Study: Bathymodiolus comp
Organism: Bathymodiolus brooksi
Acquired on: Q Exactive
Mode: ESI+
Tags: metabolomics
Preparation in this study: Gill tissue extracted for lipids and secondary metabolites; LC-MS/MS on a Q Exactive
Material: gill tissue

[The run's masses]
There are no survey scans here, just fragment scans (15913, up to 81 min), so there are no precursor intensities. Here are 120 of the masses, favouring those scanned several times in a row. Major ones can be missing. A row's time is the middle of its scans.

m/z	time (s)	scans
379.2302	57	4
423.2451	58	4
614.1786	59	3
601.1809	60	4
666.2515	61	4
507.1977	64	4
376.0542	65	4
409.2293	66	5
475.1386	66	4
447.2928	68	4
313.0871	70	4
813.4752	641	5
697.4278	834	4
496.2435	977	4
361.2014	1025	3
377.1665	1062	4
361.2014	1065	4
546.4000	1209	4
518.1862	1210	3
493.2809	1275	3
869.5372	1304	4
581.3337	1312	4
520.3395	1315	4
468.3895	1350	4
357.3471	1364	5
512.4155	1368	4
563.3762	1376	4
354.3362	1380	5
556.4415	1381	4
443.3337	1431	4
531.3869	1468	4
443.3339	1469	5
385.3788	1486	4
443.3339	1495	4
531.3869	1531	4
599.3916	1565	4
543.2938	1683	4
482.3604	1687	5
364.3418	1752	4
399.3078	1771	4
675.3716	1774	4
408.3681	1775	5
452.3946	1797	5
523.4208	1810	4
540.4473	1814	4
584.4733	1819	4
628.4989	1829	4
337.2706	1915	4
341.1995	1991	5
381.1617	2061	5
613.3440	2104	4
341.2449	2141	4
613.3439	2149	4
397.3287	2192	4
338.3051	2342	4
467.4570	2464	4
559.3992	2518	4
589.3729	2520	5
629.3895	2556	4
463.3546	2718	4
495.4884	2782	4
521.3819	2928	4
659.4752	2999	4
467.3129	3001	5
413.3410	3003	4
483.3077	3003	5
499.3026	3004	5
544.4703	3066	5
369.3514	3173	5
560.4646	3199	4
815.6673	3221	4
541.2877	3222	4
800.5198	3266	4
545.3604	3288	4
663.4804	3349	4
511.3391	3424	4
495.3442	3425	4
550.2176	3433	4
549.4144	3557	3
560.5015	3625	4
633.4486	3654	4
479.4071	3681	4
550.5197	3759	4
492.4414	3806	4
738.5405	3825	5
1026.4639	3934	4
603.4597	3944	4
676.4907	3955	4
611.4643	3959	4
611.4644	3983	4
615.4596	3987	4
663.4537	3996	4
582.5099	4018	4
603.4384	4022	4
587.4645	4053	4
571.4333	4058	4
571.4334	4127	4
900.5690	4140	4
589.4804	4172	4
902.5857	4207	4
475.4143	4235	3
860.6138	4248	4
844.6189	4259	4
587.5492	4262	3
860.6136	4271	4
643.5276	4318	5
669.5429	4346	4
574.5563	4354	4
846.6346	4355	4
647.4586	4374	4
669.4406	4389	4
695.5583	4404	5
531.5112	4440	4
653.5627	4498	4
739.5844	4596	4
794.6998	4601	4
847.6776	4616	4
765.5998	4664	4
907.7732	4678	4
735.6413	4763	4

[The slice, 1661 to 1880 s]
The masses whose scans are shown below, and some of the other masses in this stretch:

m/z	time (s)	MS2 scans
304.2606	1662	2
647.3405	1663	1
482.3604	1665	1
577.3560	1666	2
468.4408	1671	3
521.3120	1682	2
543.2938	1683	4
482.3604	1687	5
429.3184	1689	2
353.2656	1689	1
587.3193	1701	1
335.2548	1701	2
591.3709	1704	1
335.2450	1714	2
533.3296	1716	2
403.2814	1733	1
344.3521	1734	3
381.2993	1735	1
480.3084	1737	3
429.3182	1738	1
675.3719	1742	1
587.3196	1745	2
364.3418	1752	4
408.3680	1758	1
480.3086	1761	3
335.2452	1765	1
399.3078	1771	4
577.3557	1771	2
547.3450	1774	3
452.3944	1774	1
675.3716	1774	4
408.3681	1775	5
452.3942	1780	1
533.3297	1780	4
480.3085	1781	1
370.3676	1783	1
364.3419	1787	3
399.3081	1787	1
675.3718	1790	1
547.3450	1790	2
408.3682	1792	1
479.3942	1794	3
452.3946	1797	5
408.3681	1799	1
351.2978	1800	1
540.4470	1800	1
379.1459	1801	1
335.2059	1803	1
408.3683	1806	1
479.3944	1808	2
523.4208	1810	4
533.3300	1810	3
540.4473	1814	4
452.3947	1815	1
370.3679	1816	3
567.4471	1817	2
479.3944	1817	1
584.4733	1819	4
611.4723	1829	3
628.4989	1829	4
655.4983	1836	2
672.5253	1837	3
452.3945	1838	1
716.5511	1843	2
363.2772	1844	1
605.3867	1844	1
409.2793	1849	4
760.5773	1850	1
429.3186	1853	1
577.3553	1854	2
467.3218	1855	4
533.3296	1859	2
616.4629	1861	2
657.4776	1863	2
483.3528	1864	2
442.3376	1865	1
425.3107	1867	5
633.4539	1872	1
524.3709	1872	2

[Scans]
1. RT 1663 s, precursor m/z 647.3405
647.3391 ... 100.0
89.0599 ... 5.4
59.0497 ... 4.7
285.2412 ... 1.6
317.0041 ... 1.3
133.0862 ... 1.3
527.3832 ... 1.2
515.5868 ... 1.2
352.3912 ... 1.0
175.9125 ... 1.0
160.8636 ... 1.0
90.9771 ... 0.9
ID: Small ions: 133.0862 C6H13O3+, 89.0599 C4H9O2+, 59.0497 C3H7O+.

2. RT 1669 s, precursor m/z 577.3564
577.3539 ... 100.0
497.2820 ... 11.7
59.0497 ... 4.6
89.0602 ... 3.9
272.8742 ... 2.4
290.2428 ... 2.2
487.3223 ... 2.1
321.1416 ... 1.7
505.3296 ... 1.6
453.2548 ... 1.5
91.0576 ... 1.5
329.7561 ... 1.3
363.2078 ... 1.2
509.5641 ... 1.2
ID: Small ions: 89.0602 C4H9O2+, 59.0497 C3H7O+.

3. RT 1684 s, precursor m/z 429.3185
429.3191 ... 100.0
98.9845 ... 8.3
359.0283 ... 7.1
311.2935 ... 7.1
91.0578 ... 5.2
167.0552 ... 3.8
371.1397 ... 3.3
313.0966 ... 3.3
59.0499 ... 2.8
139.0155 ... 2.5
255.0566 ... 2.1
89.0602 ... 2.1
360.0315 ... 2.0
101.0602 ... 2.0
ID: Small ions: 101.0602 C5H9O2+, 89.0602 C4H9O2+.

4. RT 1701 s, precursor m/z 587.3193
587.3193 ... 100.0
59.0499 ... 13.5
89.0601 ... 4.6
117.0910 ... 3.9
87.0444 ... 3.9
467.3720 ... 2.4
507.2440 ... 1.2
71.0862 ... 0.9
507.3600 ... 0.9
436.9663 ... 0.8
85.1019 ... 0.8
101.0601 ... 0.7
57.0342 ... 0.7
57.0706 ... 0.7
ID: Small ions: 117.0910 C6H13O2+, 101.0601 C5H9O2+, 89.0601 C4H9O2+, 87.0444 C4H7O2+, 85.1019 C6H13+, 71.0862 C5H11+.

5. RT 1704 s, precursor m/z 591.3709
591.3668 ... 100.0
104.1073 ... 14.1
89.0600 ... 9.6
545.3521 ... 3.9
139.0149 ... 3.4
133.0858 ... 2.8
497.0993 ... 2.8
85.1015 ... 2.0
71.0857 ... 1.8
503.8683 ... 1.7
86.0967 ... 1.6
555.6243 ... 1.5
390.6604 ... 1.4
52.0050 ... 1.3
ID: Small ions: 104.1073 C5H14NO+, 89.0600 C4H9O2+, 86.0967 C5H12N+, 85.1015 C6H13+, 71.0857 C5H11+.

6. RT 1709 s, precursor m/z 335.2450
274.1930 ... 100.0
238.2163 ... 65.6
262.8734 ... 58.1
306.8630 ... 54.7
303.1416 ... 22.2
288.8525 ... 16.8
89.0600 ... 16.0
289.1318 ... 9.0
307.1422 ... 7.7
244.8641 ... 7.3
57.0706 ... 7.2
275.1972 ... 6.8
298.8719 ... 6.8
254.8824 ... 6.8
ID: Small ions: 89.0600 C4H9O2+.

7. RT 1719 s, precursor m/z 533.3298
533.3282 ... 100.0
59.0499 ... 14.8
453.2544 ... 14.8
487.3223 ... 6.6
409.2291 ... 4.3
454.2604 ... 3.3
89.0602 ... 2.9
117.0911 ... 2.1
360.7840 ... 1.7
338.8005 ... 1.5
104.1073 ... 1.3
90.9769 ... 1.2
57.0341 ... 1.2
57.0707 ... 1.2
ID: Small ions: 117.0911 C6H13O2+, 104.1073 C5H14NO+, 89.0602 C4H9O2+, 57.0341 C3H5O+.

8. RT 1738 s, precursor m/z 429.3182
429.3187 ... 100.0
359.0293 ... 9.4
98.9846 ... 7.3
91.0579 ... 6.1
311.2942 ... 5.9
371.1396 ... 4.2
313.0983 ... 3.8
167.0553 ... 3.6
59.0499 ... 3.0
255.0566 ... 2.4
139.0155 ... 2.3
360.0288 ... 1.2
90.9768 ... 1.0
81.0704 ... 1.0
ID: Small ions: 81.0704 C6H9+.

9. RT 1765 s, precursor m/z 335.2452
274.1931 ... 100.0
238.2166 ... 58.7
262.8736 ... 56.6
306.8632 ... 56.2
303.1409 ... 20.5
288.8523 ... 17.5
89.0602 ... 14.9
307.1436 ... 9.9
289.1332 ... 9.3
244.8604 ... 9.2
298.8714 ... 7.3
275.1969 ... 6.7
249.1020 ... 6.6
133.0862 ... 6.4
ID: Small ions: 133.0862 C6H13O3+, 89.0602 C4H9O2+.

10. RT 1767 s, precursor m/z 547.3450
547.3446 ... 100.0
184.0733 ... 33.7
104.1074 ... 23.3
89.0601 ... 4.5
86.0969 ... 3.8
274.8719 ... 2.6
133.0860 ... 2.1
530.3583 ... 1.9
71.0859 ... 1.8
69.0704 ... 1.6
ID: Small ions: 133.0860 C6H13O3+, 104.1074 C5H14NO+, 89.0601 C4H9O2+, 86.0969 C5H12N+, 71.0859 C5H11+.

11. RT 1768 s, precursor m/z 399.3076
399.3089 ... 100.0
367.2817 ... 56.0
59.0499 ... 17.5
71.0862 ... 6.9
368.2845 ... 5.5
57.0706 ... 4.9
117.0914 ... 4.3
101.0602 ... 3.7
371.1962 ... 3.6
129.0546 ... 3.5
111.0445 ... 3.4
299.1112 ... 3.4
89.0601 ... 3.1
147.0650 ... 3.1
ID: Best ion formula, uncertain: C21H44NaO5+.

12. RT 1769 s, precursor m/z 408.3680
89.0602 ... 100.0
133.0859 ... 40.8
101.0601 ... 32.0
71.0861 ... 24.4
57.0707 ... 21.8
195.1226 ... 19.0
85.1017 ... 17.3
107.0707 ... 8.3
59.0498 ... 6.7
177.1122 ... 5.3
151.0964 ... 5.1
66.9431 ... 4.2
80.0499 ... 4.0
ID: Likely formula C22H46O5 ([M+NH4]+, ion C22H50NO5+). Confidence 0.88.
Possible structures for C22H46O5 [M+NH4]+ (probability): 0.46 2-[2-[2-(2-tetradecoxyethoxy)ethoxy]ethoxy]ethanol, CCCCCCCCCCCCCCOCCOCCOCCOCCO | 0.54 other
Peak formulas, by exact mass: 57.0707 C4H9+ | 59.0498 C3H7O+ | 71.0861 C5H11+ | 85.1017 C6H13+ | 101.0601 C5H9O2+ | 107.0707 C4H11O3+ | 151.0964 C6H15O4+ | 195.1226 C8H19O5+

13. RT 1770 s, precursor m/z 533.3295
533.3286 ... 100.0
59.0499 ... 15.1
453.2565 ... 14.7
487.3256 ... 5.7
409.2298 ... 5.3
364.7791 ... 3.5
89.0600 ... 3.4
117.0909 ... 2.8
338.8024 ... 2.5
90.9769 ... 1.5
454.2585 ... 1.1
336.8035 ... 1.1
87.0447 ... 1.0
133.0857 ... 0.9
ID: Losses from the precursor: CH2O2 to 487.3256. Small ions: 117.0909 C6H13O2+, 89.0600 C4H9O2+, 87.0447 C4H7O2+.

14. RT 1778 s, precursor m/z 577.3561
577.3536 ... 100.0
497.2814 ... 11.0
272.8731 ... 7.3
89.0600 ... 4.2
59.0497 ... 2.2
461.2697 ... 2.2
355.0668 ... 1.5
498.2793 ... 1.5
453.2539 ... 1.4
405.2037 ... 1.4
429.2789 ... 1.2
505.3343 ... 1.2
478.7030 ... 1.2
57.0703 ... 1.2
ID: Small ions: 89.0600 C4H9O2+, 59.0497 C3H7O+, 57.0703 C4H9+.

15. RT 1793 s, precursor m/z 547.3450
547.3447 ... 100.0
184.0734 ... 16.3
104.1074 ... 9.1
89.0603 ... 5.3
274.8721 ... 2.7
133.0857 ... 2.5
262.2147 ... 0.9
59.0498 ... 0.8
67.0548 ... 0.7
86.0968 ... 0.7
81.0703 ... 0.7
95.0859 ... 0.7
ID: Small ions: 104.1074 C5H14NO+, 89.0603 C4H9O2+.

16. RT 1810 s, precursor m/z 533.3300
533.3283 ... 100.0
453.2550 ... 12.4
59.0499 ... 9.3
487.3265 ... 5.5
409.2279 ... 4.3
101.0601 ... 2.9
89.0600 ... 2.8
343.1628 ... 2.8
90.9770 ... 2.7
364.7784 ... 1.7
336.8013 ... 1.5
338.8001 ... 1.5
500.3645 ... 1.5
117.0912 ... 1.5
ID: Losses from the precursor: CH2O2 to 487.3265. Small ions: 117.0912 C6H13O2+, 101.0601 C5H9O2+, 89.0600 C4H9O2+.

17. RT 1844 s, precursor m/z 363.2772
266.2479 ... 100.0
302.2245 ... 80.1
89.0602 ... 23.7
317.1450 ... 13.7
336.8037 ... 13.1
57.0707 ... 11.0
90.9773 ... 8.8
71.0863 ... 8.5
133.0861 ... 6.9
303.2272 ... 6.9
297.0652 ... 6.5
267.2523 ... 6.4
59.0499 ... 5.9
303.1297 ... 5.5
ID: Small ions: 133.0861 C6H13O3+, 89.0602 C4H9O2+.

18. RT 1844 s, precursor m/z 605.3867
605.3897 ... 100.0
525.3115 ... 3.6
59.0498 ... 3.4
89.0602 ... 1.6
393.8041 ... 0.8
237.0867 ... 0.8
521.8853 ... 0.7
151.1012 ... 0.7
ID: Small ions: 89.0602 C4H9O2+, 59.0498 C3H7O+.

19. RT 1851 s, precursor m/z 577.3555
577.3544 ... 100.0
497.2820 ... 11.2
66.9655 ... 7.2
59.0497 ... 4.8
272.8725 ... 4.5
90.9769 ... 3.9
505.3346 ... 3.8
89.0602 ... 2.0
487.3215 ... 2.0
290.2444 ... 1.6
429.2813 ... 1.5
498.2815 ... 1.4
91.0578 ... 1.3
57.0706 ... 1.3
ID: Small ions: 89.0602 C4H9O2+, 59.0497 C3H7O+.

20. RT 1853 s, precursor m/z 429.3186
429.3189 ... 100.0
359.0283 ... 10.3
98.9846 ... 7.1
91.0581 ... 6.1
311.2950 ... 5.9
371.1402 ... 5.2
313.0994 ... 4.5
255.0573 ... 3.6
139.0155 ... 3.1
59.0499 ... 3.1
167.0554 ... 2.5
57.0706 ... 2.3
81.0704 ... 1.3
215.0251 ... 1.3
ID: Small ions: 81.0704 C6H9+.

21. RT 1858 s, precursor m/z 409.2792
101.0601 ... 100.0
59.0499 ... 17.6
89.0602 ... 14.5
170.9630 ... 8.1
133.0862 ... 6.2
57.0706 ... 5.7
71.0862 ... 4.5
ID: Likely formula C20H40O8 ([M+H]+, ion C20H41O8+). Confidence 0.95.
Peak formulas, by exact mass: 57.0706 C4H9+ | 59.0499 C3H7O+ | 71.0862 C5H11+ | 89.0602 C4H9O2+ | 101.0601 C5H9O2+ | 133.0862 C6H13O3+

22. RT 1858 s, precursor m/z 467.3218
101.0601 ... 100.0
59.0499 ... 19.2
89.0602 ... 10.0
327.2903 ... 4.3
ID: Likely formula C23H46O9 ([M+H]+, ion C23H47O9+). Confidence 0.97.
Possible structures for C23H46O9 [M+H]+ (probability): 0.10 CC(=O)OC(C)COC(C)COC(C)COC(C)COC(C)COC(C)COC(C)CO (in silico) | 0.04 CC(=O)OCC(C)OCC(C)OCC(C)OCC(C)OCC(C)OCC(C)OCC(C)O (in silico) | 0.86 other
Peak formulas, by exact mass: 59.0499 C3H7O+ | 89.0602 C4H9O2+ | 101.0601 C5H9O2+ | 327.2903 C20H39O3+

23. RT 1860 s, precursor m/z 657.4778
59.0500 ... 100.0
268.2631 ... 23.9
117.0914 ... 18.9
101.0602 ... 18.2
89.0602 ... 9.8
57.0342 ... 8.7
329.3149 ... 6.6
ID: C33H68O12, seen as [M+H]+; assigned to PPG (11), CC(O)COC(C)COC(C)COC(C)COC(C)COC(C)COC(C)COC(C)COC(C)COC(C)COC(C)CO. Confidence 0.91.
Possible structures for C33H68O12 [M+H]+ (probability): 0.91 PPG (11), CC(O)COC(C)COC(C)COC(C)COC(C)COC(C)COC(C)COC(C)COC(C)COC(C)COC(C)CO | 0.09 other
Peak formulas, by exact mass: 57.0342 C3H5O+ | 59.0500 C3H7O+ | 89.0602 C4H9O2+ from *COC(C)CO | 101.0602 C5H9O2+ | 117.0914 C6H13O2+

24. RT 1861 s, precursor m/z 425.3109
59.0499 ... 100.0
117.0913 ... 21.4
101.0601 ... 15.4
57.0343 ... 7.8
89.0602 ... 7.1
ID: Level 2: PPG (7) | C21H44O8 | [M+H]+ | CC(O)COC(C)COC(C)COC(C)COC(C)COC(C)COC(C)CO.
Peak formulas, by exact mass: 57.0343 C3H5O+ | 59.0499 C3H7O+ | 89.0602 C4H9O2+ from *COC(C)CO | 117.0913 C6H13O2+

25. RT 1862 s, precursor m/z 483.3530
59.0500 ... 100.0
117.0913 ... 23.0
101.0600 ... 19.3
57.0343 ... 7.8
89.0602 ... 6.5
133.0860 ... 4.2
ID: Level 2: PPG (8) | C24H50O9 | [M+H]+ | CC(O)COC(C)COC(C)COC(C)COC(C)COC(C)COC(C)COC(C)CO.
Peak formulas, by exact mass: 57.0343 C3H5O+ | 59.0500 C3H7O+ | 117.0913 C6H13O2+

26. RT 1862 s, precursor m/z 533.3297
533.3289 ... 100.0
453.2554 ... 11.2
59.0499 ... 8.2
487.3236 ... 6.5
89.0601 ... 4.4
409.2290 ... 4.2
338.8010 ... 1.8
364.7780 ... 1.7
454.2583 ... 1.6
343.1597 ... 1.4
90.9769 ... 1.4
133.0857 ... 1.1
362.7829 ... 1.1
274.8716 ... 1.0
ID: Small ions: 89.0601 C4H9O2+.

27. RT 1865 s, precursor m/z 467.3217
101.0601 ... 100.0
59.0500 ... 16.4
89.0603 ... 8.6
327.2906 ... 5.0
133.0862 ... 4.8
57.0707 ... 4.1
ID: Likely formula C23H46O9 ([M+H]+, ion C23H47O9+). Confidence 0.97.
Possible structures for C23H46O9 [M+H]+ (probability): 0.10 CC(=O)OC(C)COC(C)COC(C)COC(C)COC(C)COC(C)COC(C)CO (in silico) | 0.04 CC(=O)OCC(C)OCC(C)OCC(C)OCC(C)OCC(C)OCC(C)OCC(C)O (in silico) | 0.86 other
Peak formulas, by exact mass: 57.0707 C4H9+ | 59.0500 C3H7O+ | 89.0603 C4H9O2+ | 101.0601 C5H9O2+ | 133.0862 C6H13O3+ | 327.2906 C20H39O3+

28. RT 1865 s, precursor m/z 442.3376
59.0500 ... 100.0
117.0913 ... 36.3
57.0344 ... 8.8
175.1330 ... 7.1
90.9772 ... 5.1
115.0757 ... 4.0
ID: [M+NH4]+ of C21H44O8: PPG (7), CC(O)COC(C)COC(C)COC(C)COC(C)COC(C)COC(C)CO, or an isomer much like it. Confidence 0.93. Likely class: Organooxygen compounds.
Possible structures for C21H44O8 [M+NH4]+ (probability): 0.34 PPG (7), CC(O)COC(C)COC(C)COC(C)COC(C)COC(C)COC(C)CO | 0.06 CC(O)COCC(C)OCC(C)OCC(C)OCC(C)OCC(C)OCC(C)O | 0.60 other
Peak formulas, by exact mass: 57.0344 C3H5O+ | 59.0500 C3H7O+ | 115.0757 C6H11O2+ | 117.0913 C6H13O2+ | 175.1330 C9H19O3+

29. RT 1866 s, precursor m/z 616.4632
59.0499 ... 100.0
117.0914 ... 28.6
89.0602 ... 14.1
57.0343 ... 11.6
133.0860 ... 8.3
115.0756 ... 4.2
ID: [M+NH4]+ of C30H62O11: PPG (10), CC(O)COC(C)COC(C)COC(C)COC(C)COC(C)COC(C)COC(C)COC(C)COC(C)CO, or an isomer much like it. Confidence 0.96.
Possible structures for C30H62O11 [M+NH4]+ (probability): 0.40 PPG (10), CC(O)COC(C)COC(C)COC(C)COC(C)COC(C)COC(C)COC(C)COC(C)COC(C)CO | 0.06 CC(O)COC(C)COC(C)COC(C)COC(C)COCC(C)OCC(C)OCC(C)OCC(C)OCC(C)O | 0.54 other
Peak formulas, by exact mass: 57.0343 C3H5O+ | 59.0499 C3H7O+ | 89.0602 C4H9O2+ | 115.0756 C6H11O2+ | 117.0914 C6H13O2+ | 133.0860 C6H13O3+

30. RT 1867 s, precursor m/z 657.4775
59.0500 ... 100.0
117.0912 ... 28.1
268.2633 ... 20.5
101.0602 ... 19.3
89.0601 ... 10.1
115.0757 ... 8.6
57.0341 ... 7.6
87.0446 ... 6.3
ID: C33H68O12, seen as [M+H]+; assigned to PPG (11), CC(O)COC(C)COC(C)COC(C)COC(C)COC(C)COC(C)COC(C)COC(C)COC(C)COC(C)CO. Confidence 0.90. Likely class: Organooxygen compounds.
Possible structures for C33H68O12 [M+H]+ (probability): 0.90 PPG (11), CC(O)COC(C)COC(C)COC(C)COC(C)COC(C)COC(C)COC(C)COC(C)COC(C)COC(C)CO | 0.10 other
Peak formulas, by exact mass: 57.0341 C3H5O+ | 59.0500 C3H7O+ | 87.0446 C4H7O2+ | 89.0601 C4H9O2+ from *COC(C)CO | 101.0602 C5H9O2+ | 115.0757 C6H11O2+ | 117.0912 C6H13O2+

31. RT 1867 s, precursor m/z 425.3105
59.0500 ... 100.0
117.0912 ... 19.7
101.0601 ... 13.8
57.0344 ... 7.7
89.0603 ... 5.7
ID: [M+H]+, C21H44O8, CC(O)COC(C)COC(C)COC(C)COC(C)COC(C)COC(C)CO, PPG (7) [level 2].
Peak formulas, by exact mass: 57.0344 C3H5O+ | 59.0500 C3H7O+ | 89.0603 C4H9O2+ from *COC(C)CO | 117.0912 C6H13O2+

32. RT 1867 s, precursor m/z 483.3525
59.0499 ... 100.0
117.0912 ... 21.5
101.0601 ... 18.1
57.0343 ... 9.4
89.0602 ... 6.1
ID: [M+H]+ of PPG (8) (C24H50O9); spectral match. CC(O)COC(C)COC(C)COC(C)COC(C)COC(C)COC(C)COC(C)CO.
Peak formulas, by exact mass: 57.0343 C3H5O+ | 59.0499 C3H7O+ | 117.0912 C6H13O2+

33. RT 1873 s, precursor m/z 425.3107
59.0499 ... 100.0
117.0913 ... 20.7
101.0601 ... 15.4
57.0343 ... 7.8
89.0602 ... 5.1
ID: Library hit: PPG (7); C21H44O8; [M+H]+; O(CC(C)OCC(C)OCC(C)OCC(C)O)C(C)COC(C)COC(C)CO.
Peak formulas, by exact mass: 57.0343 C3H5O+ | 59.0499 C3H7O+ | 89.0602 C4H9O2+ from *COC(C)CO | 117.0913 C6H13O2+

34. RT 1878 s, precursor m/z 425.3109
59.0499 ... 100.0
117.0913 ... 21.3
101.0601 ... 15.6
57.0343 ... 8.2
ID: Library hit: PPG (7); C21H44O8; [M+H]+; CC(O)COC(C)COC(C)COC(C)COC(C)COC(C)COC(C)CO.
Peak formulas, by exact mass: 57.0343 C3H5O+ | 59.0499 C3H7O+ | 117.0913 C6H13O2+

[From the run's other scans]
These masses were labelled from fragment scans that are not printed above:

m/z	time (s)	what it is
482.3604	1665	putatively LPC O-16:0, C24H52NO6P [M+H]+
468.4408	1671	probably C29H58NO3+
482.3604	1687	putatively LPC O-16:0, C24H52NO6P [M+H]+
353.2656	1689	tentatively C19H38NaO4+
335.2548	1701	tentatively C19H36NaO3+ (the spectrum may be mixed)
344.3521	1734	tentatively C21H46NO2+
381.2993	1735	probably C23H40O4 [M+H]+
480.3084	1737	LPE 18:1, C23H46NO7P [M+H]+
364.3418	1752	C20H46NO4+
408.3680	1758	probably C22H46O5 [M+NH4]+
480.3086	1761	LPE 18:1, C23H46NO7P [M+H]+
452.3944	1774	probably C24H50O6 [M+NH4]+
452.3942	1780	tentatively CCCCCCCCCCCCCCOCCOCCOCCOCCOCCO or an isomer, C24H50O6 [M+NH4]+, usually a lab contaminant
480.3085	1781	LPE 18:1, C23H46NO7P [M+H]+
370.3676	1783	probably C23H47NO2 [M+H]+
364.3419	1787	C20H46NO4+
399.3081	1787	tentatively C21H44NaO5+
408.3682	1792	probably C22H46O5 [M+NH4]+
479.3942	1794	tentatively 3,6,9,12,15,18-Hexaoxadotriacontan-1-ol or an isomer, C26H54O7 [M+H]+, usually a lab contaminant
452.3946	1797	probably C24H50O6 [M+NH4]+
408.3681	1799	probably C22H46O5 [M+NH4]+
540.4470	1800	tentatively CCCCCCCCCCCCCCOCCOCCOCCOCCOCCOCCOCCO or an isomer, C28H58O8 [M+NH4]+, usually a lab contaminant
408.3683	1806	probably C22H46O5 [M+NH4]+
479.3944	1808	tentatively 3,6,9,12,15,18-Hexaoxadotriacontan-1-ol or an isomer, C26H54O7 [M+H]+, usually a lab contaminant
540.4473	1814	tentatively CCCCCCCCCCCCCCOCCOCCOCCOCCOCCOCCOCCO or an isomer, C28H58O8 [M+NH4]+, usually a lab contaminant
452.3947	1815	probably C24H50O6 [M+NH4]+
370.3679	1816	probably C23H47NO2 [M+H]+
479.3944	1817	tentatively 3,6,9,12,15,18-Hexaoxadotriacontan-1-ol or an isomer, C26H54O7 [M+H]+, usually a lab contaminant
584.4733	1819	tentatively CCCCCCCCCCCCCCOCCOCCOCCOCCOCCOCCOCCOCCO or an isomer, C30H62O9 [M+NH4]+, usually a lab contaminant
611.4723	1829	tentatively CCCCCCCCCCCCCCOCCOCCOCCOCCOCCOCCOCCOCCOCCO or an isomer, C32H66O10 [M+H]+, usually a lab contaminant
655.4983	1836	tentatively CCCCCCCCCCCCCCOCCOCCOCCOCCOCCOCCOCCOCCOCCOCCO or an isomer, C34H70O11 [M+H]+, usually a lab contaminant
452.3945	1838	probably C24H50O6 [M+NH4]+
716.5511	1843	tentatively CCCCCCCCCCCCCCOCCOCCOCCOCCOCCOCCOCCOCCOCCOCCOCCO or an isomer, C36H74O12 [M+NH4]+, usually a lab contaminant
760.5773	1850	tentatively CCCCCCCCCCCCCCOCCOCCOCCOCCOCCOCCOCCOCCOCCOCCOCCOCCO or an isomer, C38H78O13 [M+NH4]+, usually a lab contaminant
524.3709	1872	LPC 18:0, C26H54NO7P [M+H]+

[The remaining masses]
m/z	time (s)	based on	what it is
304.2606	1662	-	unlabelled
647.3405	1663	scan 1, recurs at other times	unlabelled (perhaps background, or a peak's tail)
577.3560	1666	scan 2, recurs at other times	unlabelled (perhaps background, or a peak's tail)
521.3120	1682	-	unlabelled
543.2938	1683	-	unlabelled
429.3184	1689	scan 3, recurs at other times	unlabelled (perhaps background, or a peak's tail)
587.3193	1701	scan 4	unlabelled
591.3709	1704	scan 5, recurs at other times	unlabelled (perhaps background, or a peak's tail)
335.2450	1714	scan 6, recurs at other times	unlabelled (perhaps background, or a peak's tail)
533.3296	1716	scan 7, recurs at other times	unlabelled (perhaps background, or a peak's tail)
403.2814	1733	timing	probably [M+Na]+ of the molecule that gives 381.2993 (C23H40O4)
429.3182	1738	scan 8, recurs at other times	unlabelled (perhaps background, or a peak's tail)
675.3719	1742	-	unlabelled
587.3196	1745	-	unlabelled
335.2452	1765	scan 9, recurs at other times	unlabelled (perhaps background, or a peak's tail)
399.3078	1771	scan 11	tentatively C21H44NaO5+
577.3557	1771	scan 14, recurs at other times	unlabelled (perhaps background, or a peak's tail)
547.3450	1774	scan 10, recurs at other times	unlabelled (perhaps background, or a peak's tail)
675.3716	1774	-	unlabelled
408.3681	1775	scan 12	probably C22H46O5 [M+NH4]+
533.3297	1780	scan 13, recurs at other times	unlabelled (perhaps background, or a peak's tail)
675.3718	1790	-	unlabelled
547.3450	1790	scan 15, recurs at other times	unlabelled (perhaps background, or a peak's tail)
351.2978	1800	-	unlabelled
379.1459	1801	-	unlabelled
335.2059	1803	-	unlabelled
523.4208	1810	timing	probably [M+H]+ of the molecule that gives 540.4473 (tentatively CCCCCCCCCCCCCCOCCOCCOCCOCCOCCOCCOCCO or an isomer), usually a lab contaminant
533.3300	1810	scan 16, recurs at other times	unlabelled (perhaps background, or a peak's tail)
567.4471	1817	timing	probably [M+H]+ of the molecule that gives 584.4733 (tentatively CCCCCCCCCCCCCCOCCOCCOCCOCCOCCOCCOCCOCCO or an isomer), usually a lab contaminant
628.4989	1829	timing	probably [M+NH4]+ of the molecule that gives 611.4723 (tentatively CCCCCCCCCCCCCCOCCOCCOCCOCCOCCOCCOCCOCCOCCO or an isomer), usually a lab contaminant
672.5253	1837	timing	probably [M+NH4]+ of the molecule that gives 655.4983 (C34H70O11), usually a lab contaminant
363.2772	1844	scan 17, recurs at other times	unlabelled (perhaps background, or a peak's tail)
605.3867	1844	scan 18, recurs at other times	unlabelled (perhaps background, or a peak's tail)
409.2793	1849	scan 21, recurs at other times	probably C20H40O8 [M+H]+ (perhaps background, or a peak's tail)
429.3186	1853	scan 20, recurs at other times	unlabelled (perhaps background, or a peak's tail)
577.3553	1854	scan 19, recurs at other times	unlabelled (perhaps background, or a peak's tail)
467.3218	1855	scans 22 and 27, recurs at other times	probably C23H46O9 [M+H]+ (perhaps background, or a peak's tail)
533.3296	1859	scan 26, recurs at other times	unlabelled (perhaps background, or a peak's tail)
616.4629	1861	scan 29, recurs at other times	PPG (10) or an isomer, C30H62O11 [M+NH4]+, usually a lab contaminant (perhaps background, or a peak's tail)
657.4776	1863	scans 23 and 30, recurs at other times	PPG (11), C33H68O12 [M+H]+, usually a lab contaminant (perhaps background, or a peak's tail)
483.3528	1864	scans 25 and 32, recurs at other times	putatively PPG (8), C24H50O9 [M+H]+, usually a lab contaminant (perhaps background, or a peak's tail)
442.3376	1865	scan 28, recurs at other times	PPG (7) or an isomer, C21H44O8 [M+NH4]+, usually a lab contaminant (perhaps background, or a peak's tail)
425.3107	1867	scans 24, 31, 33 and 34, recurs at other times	putatively PPG (7), C21H44O8 [M+H]+, usually a lab contaminant (perhaps background, or a peak's tail)
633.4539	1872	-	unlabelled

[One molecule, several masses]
- At 1735 s, 2 masses probably come from one molecule, C23H40O4: 381.2993 [M+H]+ and 403.2814 [M+Na]+.
- At 1814 s, 2 masses probably come from one molecule, tentatively CCCCCCCCCCCCCCOCCOCCOCCOCCOCCOCCOCCO or an isomer (C28H58O8), usually a lab contaminant: 540.4473 [M+NH4]+ and 523.4208 [M+H]+.
- At 1819 s, 2 masses probably come from one molecule, tentatively CCCCCCCCCCCCCCOCCOCCOCCOCCOCCOCCOCCOCCO or an isomer (C30H62O9), usually a lab contaminant: 584.4733 [M+NH4]+ and 567.4471 [M+H]+.
- At 1829 s, 2 masses probably come from one molecule, tentatively CCCCCCCCCCCCCCOCCOCCOCCOCCOCCOCCOCCOCCOCCO or an isomer (C32H66O10), usually a lab contaminant: 611.4723 [M+H]+ and 628.4989 [M+NH4]+.
- At 1836 s, 2 masses probably come from one molecule, tentatively CCCCCCCCCCCCCCOCCOCCOCCOCCOCCOCCOCCOCCOCCOCCO or an isomer (C34H70O11), usually a lab contaminant: 655.4983 [M+H]+ and 672.5253 [M+NH4]+.